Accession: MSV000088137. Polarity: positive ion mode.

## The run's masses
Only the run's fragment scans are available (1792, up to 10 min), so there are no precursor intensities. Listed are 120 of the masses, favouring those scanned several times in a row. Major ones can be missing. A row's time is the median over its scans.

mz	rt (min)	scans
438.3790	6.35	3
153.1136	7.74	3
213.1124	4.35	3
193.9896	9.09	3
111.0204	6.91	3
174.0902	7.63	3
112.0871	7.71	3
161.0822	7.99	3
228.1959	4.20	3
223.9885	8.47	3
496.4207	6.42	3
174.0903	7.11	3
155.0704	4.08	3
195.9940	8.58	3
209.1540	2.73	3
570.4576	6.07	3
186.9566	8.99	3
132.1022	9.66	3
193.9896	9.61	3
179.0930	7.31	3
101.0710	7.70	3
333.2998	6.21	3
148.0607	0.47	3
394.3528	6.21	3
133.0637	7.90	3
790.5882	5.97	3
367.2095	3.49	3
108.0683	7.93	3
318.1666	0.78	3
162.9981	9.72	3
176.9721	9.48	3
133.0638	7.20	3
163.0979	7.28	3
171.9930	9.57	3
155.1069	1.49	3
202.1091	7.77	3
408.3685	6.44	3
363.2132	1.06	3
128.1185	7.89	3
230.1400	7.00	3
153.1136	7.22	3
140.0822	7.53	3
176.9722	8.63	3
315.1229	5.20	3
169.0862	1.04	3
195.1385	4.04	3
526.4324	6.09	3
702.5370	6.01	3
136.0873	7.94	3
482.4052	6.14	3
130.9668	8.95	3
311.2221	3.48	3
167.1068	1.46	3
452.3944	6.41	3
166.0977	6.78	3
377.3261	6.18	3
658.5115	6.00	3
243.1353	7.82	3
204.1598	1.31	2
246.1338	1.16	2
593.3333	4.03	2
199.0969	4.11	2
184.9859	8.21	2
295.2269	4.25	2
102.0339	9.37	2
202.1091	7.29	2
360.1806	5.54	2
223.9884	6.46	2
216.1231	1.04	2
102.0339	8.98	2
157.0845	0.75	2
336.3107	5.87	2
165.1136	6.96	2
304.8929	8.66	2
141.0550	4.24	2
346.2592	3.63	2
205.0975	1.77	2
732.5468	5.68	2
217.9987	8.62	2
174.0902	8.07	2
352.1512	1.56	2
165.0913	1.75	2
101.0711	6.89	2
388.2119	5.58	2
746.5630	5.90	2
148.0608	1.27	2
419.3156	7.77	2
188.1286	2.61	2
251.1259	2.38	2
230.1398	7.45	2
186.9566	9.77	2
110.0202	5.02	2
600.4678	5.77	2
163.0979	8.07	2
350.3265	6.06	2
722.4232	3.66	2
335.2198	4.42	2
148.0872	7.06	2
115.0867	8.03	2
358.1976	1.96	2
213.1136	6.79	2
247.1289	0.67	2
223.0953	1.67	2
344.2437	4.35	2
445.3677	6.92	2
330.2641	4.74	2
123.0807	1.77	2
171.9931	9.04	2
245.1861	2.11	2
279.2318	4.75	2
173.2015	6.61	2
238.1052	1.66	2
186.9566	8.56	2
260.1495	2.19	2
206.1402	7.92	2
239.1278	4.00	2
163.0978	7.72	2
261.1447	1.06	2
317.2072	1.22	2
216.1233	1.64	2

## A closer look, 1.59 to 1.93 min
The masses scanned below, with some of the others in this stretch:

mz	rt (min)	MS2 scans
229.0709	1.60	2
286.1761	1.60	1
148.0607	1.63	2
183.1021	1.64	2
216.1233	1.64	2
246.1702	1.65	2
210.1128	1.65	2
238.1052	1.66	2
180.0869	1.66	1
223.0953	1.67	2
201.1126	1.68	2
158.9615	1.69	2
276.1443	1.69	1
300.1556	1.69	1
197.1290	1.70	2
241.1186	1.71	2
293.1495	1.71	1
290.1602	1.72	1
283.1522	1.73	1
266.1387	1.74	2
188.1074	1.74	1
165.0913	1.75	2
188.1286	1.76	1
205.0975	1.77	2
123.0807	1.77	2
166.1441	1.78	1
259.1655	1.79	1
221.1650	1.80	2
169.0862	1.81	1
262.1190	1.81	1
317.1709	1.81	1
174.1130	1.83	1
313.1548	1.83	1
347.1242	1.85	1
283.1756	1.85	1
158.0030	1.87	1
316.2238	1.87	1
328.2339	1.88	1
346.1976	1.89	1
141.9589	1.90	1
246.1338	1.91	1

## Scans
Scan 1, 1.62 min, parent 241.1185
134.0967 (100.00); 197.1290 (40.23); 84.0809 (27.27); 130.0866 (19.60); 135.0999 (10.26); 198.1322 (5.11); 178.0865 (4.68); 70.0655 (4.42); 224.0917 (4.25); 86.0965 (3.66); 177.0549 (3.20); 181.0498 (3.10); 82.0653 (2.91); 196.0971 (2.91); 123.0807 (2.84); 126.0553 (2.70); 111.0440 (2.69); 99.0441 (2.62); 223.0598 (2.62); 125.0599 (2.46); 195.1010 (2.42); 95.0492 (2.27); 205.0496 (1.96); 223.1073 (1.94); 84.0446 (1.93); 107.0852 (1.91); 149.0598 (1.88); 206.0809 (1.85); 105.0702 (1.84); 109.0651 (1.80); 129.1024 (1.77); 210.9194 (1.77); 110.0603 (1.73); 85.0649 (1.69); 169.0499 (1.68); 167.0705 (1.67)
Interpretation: Likely formula C11H16N2O4 ([M+H]+, ion C11H17N2O4+).
Assigned peaks: 224.0917 C11H14NO4+; 197.1290 C10H17N2O2+; 178.0865 C10H12NO2+; 134.0967 C9H12N+; 130.0866 C6H12NO2+; 84.0809 C5H10N+; 70.0655 C4H8N+
Ranked candidates for C11H16N2O4 [M+H]+: 12% NC(CCCCn1cccc1C(=O)O)C(=O)O (in silico); 88% other

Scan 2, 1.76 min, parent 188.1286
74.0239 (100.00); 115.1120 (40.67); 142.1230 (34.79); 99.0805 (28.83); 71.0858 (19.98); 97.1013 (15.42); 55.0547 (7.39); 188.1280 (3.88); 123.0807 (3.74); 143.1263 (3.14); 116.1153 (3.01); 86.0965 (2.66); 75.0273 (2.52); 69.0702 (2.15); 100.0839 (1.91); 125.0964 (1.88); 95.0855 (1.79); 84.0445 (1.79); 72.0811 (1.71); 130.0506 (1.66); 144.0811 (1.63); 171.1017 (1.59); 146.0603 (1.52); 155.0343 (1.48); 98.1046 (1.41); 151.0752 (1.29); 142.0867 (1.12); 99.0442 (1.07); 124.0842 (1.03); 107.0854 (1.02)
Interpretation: [M+H]+ of C9H17NO3, probably 2-amino-4-oxononanoic acid, CCCCCC(=O)CC(N)C(=O)O.
Assigned peaks: 188.1280 C9H18NO3+ precursor; 142.1230 C8H16NO+; 115.1120 C7H15O+ (*CC(=O)CCCCC); 99.0805 C6H11O+ (*C(=O)CCCCC); 97.1013 C7H13+; 74.0239 C2H4NO2+; 71.0858 C5H11+ (*CCCCC); 55.0547 C4H7+
Ranked candidates for C9H17NO3 [M+H]+: 70% 2-amino-4-oxononanoic acid, CCCCCC(=O)CC(N)C(=O)O; 30% other

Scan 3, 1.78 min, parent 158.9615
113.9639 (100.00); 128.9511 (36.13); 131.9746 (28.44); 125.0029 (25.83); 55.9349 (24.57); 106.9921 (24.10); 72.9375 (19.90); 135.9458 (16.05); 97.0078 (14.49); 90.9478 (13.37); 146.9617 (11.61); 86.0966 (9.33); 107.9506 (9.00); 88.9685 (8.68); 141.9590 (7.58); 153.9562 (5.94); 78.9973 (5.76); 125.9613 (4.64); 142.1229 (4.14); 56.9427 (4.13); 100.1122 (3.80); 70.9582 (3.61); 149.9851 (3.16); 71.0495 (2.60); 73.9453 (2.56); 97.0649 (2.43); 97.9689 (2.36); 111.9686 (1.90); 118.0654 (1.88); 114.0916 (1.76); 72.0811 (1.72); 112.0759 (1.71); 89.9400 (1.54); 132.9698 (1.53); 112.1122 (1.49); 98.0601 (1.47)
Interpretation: Likely salt cluster ion.

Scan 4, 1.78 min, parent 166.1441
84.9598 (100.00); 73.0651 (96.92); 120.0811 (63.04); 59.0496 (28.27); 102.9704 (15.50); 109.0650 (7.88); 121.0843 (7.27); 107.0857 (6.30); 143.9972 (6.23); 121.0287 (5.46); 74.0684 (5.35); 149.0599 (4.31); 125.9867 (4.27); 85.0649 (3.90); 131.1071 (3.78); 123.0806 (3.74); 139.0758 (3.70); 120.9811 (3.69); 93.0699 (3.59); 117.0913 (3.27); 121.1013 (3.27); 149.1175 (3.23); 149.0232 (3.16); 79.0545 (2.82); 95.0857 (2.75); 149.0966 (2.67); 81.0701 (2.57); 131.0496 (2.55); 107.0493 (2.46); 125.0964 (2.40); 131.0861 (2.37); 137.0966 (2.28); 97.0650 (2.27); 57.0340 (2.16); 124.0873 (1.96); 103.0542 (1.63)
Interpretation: Likely formula C7H16O3 ([M+NH4]+, ion C7H20NO3+). Much of the strong signal is not assigned to this ion.

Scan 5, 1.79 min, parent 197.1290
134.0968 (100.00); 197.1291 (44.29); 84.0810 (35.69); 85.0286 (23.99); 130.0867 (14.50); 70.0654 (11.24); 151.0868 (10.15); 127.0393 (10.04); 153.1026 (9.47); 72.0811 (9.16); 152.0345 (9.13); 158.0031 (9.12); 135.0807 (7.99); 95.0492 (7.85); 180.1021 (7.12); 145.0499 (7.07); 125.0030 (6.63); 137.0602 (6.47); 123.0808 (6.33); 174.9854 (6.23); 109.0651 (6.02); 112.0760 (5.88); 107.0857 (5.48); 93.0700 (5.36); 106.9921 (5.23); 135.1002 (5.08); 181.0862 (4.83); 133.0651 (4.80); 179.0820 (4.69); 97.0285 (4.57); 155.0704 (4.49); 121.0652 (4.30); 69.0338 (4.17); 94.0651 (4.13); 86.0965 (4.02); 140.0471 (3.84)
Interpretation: Likely formula C10H16N2O2 ([M+H]+, ion C10H17N2O2+).
Assigned peaks: 197.1291 C10H17N2O2+ precursor; 180.1021 C10H14NO2+; 153.1026 C8H13N2O+; 151.0868 C8H11N2O+; 137.0602 C8H9O2+; 135.0807 C9H11O+; 134.0968 C9H12N+; 133.0651 C9H9O+; 130.0867 C6H12NO2+; 123.0808 C8H11O+; 121.0652 C8H9O+; 112.0760 C6H10NO+; 109.0651 C7H9O+; 107.0857 C8H11+; 97.0285 C5H5O2+; 95.0492 C6H7O+; 94.0651 C6H8N+; 93.0700 C7H9+; 86.0965 C5H12N+; 85.0286 C4H5O2+; 84.0810 C5H10N+; 72.0811 C4H10N+; 70.0654 C4H8N+; 69.0338 C4H5O+
Ranked candidates for C10H16N2O2 [M+H]+: 24% alpha-Amino-1H-pyrrole-1-hexanoic acid, NC(CCCCn1cccc1)C(=O)O; 4% Amyclenomycin, NC1C=CC(CCC(N)C(=O)O)C=C1; 72% other

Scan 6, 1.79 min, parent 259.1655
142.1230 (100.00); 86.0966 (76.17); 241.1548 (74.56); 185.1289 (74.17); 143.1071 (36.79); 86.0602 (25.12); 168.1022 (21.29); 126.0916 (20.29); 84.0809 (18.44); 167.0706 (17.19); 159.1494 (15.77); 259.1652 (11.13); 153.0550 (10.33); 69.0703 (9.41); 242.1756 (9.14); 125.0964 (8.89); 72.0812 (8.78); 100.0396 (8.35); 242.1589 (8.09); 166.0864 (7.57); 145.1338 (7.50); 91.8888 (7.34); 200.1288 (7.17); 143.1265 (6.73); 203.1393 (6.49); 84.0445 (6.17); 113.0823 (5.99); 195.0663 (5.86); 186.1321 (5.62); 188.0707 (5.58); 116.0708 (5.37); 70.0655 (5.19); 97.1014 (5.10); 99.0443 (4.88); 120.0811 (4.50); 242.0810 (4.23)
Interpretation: Likely formula C12H22N2O4 ([M+H]+, ion C12H23N2O4+).
Assigned peaks: 259.1652 C12H23N2O4+ precursor; 241.1548 C12H21N2O3+; 203.1393 C9H19N2O3+; 200.1288 C10H18NO3+; 185.1289 C9H17N2O2+; 168.1022 C9H14NO2+; 167.0706 C9H11O3+; 166.0864 C9H12NO2+; 159.1494 C8H19N2O+; 145.1338 C7H17N2O+; 143.1071 C8H15O2+; 142.1230 C8H16NO+; 126.0916 C7H12NO+; 125.0964 C8H13O+; 120.0811 C8H10N+; 116.0708 C5H10NO2+; 100.0396 C4H6NO2+; 99.0443 C5H7O2+; 97.1014 C7H13+; 86.0966 C5H12N+; 86.0602 C4H8NO+; 84.0809 C5H10N+; 84.0445 C4H6NO+; 72.0812 C4H10N+; 70.0655 C4H8N+; 69.0703 C5H9+
Ranked candidates for C12H22N2O4 [M+H]+: 19% CCC(=O)NCCCCCNC(=O)CCC(=O)O (in silico); 81% other

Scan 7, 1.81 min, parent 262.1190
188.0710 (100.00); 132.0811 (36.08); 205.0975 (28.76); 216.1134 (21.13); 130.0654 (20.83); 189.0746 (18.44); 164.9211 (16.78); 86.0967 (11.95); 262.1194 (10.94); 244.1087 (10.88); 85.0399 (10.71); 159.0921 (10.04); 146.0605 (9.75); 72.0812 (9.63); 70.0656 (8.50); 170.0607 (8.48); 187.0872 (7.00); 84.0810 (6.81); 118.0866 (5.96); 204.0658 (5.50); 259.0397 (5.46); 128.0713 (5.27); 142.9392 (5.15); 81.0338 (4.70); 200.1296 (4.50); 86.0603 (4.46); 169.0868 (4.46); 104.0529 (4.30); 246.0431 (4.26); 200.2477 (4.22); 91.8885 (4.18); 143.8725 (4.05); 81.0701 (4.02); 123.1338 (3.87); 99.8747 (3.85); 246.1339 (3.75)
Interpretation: Tentatively Glycyl-tryptophan, NCC(=O)NC(Cc1c[nH]c2ccccc12)C(=O)O or a related isomer (C13H15N3O3, [M+H]+).
Assigned peaks: 262.1194 C13H16N3O3+ precursor; 244.1087 C13H14N3O2+; 216.1134 C12H14N3O+; 205.0975 C11H13N2O2+; 204.0658 C11H10NO3+; 188.0710 C11H10NO2+; 187.0872 C11H11N2O+; 170.0607 C11H8NO+; 169.0868 C9H13O3+; 159.0921 C10H11N2+; 146.0605 C9H8NO+; 132.0811 C9H10N+; 130.0654 C9H8N+; 128.0713 C6H10NO2+; 118.0866 C5H12NO2+; 86.0967 C5H12N+; 86.0603 C4H8NO+; 85.0399 C3H5N2O+; 84.0810 C5H10N+; 81.0701 C6H9+; 81.0338 C5H5O+; 72.0812 C4H10N+; 70.0656 C4H8N+

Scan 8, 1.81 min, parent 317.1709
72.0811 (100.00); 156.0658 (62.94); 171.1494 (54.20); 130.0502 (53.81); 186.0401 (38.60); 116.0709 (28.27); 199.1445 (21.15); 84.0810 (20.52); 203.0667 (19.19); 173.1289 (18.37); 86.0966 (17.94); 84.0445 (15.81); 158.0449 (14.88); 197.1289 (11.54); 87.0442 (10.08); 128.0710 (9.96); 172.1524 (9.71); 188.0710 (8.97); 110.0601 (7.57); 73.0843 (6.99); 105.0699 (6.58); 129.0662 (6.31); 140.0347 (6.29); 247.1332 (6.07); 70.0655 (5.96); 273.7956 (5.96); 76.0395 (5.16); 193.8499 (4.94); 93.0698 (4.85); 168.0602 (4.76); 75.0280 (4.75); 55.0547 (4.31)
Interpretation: Likely formula C14H24N2O6 ([M+H]+, ion C14H25N2O6+).
Assigned peaks: 203.0667 C7H11N2O5+; 199.1445 C10H19N2O2+; 197.1289 C10H17N2O2+; 188.0710 C11H10NO2+; 186.0401 C7H8NO5+; 173.1289 C8H17N2O2+; 171.1494 C9H19N2O+; 158.0449 C6H8NO4+; 156.0658 C7H10NO3+; 140.0347 C6H6NO3+; 130.0502 C5H8NO3+; 129.0662 C5H9N2O2+; 128.0710 C6H10NO2+; 116.0709 C5H10NO2+; 110.0601 C6H8NO+; 105.0699 C8H9+; 93.0698 C7H9+; 87.0442 C4H7O2+; 86.0966 C5H12N+; 84.0810 C5H10N+; 84.0445 C4H6NO+; 76.0395 C2H6NO2+; 72.0811 C4H10N+; 70.0655 C4H8N+; 55.0547 C4H7+

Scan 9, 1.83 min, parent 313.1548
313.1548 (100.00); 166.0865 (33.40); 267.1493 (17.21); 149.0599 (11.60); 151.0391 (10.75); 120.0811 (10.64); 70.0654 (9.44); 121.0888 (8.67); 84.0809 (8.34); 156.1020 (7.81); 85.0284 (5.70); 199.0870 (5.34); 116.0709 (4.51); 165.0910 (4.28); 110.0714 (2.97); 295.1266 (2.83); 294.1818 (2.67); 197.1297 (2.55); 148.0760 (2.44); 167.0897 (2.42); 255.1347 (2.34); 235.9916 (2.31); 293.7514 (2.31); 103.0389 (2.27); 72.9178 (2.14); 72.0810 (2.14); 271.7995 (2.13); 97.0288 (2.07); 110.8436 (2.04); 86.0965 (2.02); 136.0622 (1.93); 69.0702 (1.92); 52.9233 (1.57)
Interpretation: Likely formula C18H20N2O3 ([M+H]+, ion C18H21N2O3+).
Assigned peaks: 313.1548 C18H21N2O3+ precursor; 267.1493 C17H19N2O+; 199.0870 C12H11N2O+; 197.1297 C10H17N2O2+; 166.0865 C9H12NO2+; 165.0910 C10H13O2+; 156.1020 C8H14NO2+; 151.0391 C8H7O3+; 149.0599 C9H9O2+; 148.0760 C9H10NO+; 121.0888 C8H11N+•; 120.0811 C8H10N+; 116.0709 C5H10NO2+; 103.0389 C4H7O3+; 97.0288 C5H5O2+; 86.0965 C5H12N+; 85.0284 C4H5O2+; 84.0809 C5H10N+; 72.0810 C4H10N+; 70.0654 C4H8N+; 69.0702 C5H9+
Ranked candidates for C18H20N2O3 [M+H]+: 20% Phe-Phe, NC(Cc1ccccc1)C(=O)NC(Cc1ccccc1)C(=O)O; 80% other

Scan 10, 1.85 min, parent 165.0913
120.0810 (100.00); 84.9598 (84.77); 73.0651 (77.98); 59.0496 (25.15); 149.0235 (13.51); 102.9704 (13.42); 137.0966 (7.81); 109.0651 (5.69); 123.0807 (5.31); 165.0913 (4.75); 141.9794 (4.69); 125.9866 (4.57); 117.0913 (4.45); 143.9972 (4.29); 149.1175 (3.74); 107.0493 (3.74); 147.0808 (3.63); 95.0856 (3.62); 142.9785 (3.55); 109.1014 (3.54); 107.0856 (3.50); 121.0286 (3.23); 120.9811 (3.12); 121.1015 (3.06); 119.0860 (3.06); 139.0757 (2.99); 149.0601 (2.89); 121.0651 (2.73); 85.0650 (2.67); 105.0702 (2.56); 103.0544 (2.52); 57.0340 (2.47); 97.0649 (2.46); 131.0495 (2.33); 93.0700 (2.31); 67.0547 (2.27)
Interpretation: Low-mass fragments fit 137.0966 C9H13O+, 123.0807 C8H11O+, 120.0810 C8H10N+, 109.0651 C7H9O+, 73.0651 C4H9O+, 59.0496 C3H7O+. Possible markers: 120.0810 (phenylalanine immonium).

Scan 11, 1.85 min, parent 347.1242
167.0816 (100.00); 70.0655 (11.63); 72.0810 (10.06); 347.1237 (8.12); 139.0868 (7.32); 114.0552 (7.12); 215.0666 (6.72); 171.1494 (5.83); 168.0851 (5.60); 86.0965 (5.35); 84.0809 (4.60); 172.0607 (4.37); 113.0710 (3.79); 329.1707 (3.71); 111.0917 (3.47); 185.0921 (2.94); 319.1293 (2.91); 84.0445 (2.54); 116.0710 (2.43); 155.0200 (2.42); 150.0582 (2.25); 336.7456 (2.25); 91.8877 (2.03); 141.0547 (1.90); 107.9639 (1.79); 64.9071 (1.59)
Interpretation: Ion formula probably C17H19N2O6+. The call may need more than this one scan.
Assigned peaks: 347.1237 C17H19N2O6+ precursor; 215.0666 C8H11N2O5+; 172.0607 C7H10NO4+; 167.0816 C8H11N2O2+; 139.0868 C7H11N2O+; 114.0552 C5H8NO2+; 86.0965 C5H12N+; 84.0809 C5H10N+; 72.0810 C4H10N+; 70.0655 C4H8N+
Ranked candidates for C17H18N2O6 [M+H]+: 10% O=C(O)c1cc2c([nH]c3ccccc32)c(C(O)CC(O)C(O)CO)n1 (in silico); 90% other

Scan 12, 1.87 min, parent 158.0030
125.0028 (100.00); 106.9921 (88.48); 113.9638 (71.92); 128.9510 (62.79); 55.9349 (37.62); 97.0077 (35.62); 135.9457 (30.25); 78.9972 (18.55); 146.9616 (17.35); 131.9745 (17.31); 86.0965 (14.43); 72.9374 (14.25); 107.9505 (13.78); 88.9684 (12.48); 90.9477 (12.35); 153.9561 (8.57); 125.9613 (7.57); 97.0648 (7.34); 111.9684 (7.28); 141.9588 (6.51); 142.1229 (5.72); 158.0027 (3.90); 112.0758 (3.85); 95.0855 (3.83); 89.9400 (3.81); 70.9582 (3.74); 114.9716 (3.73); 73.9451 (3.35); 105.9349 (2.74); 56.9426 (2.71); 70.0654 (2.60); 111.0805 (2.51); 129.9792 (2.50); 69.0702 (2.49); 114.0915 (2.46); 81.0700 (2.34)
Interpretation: Likely iron adduct ion: FeC5H10O2+.

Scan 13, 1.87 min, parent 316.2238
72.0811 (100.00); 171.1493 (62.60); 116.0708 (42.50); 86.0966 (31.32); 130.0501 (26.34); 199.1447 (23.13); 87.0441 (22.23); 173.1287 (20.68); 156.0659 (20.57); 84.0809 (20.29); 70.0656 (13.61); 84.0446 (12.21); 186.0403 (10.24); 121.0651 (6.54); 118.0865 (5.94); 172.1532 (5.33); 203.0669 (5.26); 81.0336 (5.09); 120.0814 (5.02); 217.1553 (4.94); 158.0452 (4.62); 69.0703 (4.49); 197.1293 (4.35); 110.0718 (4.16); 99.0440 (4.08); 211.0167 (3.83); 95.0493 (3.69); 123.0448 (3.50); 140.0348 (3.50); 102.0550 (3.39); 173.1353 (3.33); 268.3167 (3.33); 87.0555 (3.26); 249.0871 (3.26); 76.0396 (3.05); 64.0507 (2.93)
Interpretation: Tentatively CC(C)C(N)C(=O)NC(C(=O)NC(C(=O)O)C(C)C)C(C)C or a related isomer (C15H29N3O4, [M+H]+).
Assigned peaks: 217.1553 C10H21N2O3+; 199.1447 C10H19N2O2+; 197.1293 C10H17N2O2+; 173.1287 C8H17N2O2+; 171.1493 C9H19N2O+; 158.0452 C6H8NO4+; 156.0659 C7H10NO3+; 130.0501 C5H8NO3+; 121.0651 C8H9O+; 120.0814 C8H10N+; 118.0865 C5H12NO2+; 116.0708 C5H10NO2+; 110.0718 C5H8N3+; 99.0440 C5H7O2+; 87.0441 C4H7O2+; 86.0966 C5H12N+; 84.0809 C5H10N+; 84.0446 C4H6NO+; 81.0336 C5H5O+; 72.0811 C4H10N+; 70.0656 C4H8N+; 69.0703 C5H9+

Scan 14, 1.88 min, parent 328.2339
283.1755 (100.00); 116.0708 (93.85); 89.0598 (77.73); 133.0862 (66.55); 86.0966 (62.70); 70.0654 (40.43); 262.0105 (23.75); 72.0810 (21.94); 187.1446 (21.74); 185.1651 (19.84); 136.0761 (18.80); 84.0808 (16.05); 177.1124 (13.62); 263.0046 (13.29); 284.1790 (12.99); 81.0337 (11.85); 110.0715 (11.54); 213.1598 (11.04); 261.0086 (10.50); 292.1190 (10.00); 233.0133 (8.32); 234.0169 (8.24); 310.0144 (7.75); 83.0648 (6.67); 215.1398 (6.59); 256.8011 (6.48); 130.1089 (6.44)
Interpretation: Ion formula probably C14H34NO7+.
Assigned peaks: 283.1755 C12H27O7+; 177.1124 C8H17O4+; 133.0862 C6H13O3+; 89.0598 C4H9O2+; 81.0337 C5H5O+

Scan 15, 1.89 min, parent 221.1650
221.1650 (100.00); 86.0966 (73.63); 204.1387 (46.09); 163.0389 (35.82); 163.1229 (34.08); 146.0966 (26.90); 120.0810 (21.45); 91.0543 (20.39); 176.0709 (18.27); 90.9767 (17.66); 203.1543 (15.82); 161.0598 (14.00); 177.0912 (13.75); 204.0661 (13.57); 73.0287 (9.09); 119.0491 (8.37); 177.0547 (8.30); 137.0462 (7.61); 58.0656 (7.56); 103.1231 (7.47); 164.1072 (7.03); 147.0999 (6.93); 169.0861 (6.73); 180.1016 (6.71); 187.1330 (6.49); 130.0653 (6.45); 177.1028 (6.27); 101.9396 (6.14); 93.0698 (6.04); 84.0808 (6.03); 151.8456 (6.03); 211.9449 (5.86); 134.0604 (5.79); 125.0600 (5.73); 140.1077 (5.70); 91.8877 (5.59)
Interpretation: Likely formula C13H20N2O ([M+H]+, ion C13H21N2O+).
Assigned peaks: 221.1650 C13H21N2O+ precursor; 204.1387 C13H18NO+; 203.1543 C13H19N2+; 177.1028 C10H13N2O+; 164.1072 C10H14NO+; 163.1229 C10H15N2+; 146.0966 C10H12N+; 140.1077 C8H14NO+; 134.0604 C8H8NO+; 120.0810 C8H10N+; 119.0491 C8H7O+; 103.1231 C5H15N2+; 93.0698 C7H9+; 91.0543 C7H7+; 86.0966 C5H12N+; 84.0808 C5H10N+; 58.0656 C3H8N+
Ranked candidates for C13H20N2O [M+H]+: 11% N-(5-aminopentyl)-2-phenylacetamide, NCCCCCNC(=O)Cc1ccccc1 (in silico); 7% prilocaine, CCCNC(C)C(=O)Nc1ccccc1C; 82% other

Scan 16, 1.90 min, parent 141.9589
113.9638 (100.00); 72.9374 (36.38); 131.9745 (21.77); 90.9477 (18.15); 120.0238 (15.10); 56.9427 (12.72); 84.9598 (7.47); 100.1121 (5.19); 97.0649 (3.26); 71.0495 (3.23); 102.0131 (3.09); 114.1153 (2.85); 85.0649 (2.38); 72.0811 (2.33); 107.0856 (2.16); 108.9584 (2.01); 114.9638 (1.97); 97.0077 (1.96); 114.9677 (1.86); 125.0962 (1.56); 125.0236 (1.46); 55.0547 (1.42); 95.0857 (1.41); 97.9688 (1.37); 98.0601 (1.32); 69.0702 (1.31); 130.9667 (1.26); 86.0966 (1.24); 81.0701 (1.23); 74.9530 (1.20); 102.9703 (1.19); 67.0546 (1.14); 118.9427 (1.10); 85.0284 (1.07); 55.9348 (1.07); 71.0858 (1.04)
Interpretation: Likely inorganic or metal-containing ion.

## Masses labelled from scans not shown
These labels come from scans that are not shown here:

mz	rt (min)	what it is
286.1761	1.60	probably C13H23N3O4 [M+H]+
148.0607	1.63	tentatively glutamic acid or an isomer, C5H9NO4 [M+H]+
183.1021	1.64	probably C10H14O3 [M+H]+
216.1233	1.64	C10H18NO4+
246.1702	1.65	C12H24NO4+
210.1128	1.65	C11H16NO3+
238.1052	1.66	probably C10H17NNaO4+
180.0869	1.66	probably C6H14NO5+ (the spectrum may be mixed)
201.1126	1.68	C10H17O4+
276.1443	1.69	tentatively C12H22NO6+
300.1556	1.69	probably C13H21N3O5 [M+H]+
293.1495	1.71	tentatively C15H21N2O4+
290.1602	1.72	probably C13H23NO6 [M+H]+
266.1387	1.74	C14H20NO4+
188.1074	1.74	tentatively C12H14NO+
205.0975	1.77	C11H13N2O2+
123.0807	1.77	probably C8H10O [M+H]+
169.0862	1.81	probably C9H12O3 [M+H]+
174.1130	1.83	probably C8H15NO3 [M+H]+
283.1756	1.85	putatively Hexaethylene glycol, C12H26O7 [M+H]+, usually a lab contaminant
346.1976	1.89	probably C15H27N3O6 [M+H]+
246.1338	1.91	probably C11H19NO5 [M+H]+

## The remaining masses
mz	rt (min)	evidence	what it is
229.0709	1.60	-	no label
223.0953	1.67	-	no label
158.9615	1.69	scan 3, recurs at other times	probably a salt cluster ion (perhaps background, or a peak's tail)
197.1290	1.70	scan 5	probably C10H16N2O2 [M+H]+
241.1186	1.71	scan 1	probably C11H16N2O4 [M+H]+
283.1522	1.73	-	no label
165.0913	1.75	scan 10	no label
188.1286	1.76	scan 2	likely 2-amino-4-oxononanoic acid, C9H17NO3 [M+H]+
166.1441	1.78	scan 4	probably C7H16O3 [M+NH4]+ (the spectrum may be mixed)
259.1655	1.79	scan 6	probably C12H22N2O4 [M+H]+
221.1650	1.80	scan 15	probably C13H20N2O [M+H]+
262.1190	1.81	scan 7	tentatively Glycyl-tryptophan or an isomer, C13H15N3O3 [M+H]+
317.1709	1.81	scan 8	probably C14H24N2O6 [M+H]+
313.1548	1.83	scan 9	probably C18H20N2O3 [M+H]+
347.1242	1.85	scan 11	tentatively C17H19N2O6+
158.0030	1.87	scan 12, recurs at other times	probably an iron adduct ion (perhaps background, or a peak's tail)
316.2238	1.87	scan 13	tentatively CC(C)C(N)C(=O)NC(C(=O)NC(C(=O)O)C(C)C)C(C)C or an isomer, C15H29N3O4 [M+H]+
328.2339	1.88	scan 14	tentatively C14H34NO7+
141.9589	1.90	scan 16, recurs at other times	probably an inorganic or metal-containing ion (perhaps background, or a peak's tail)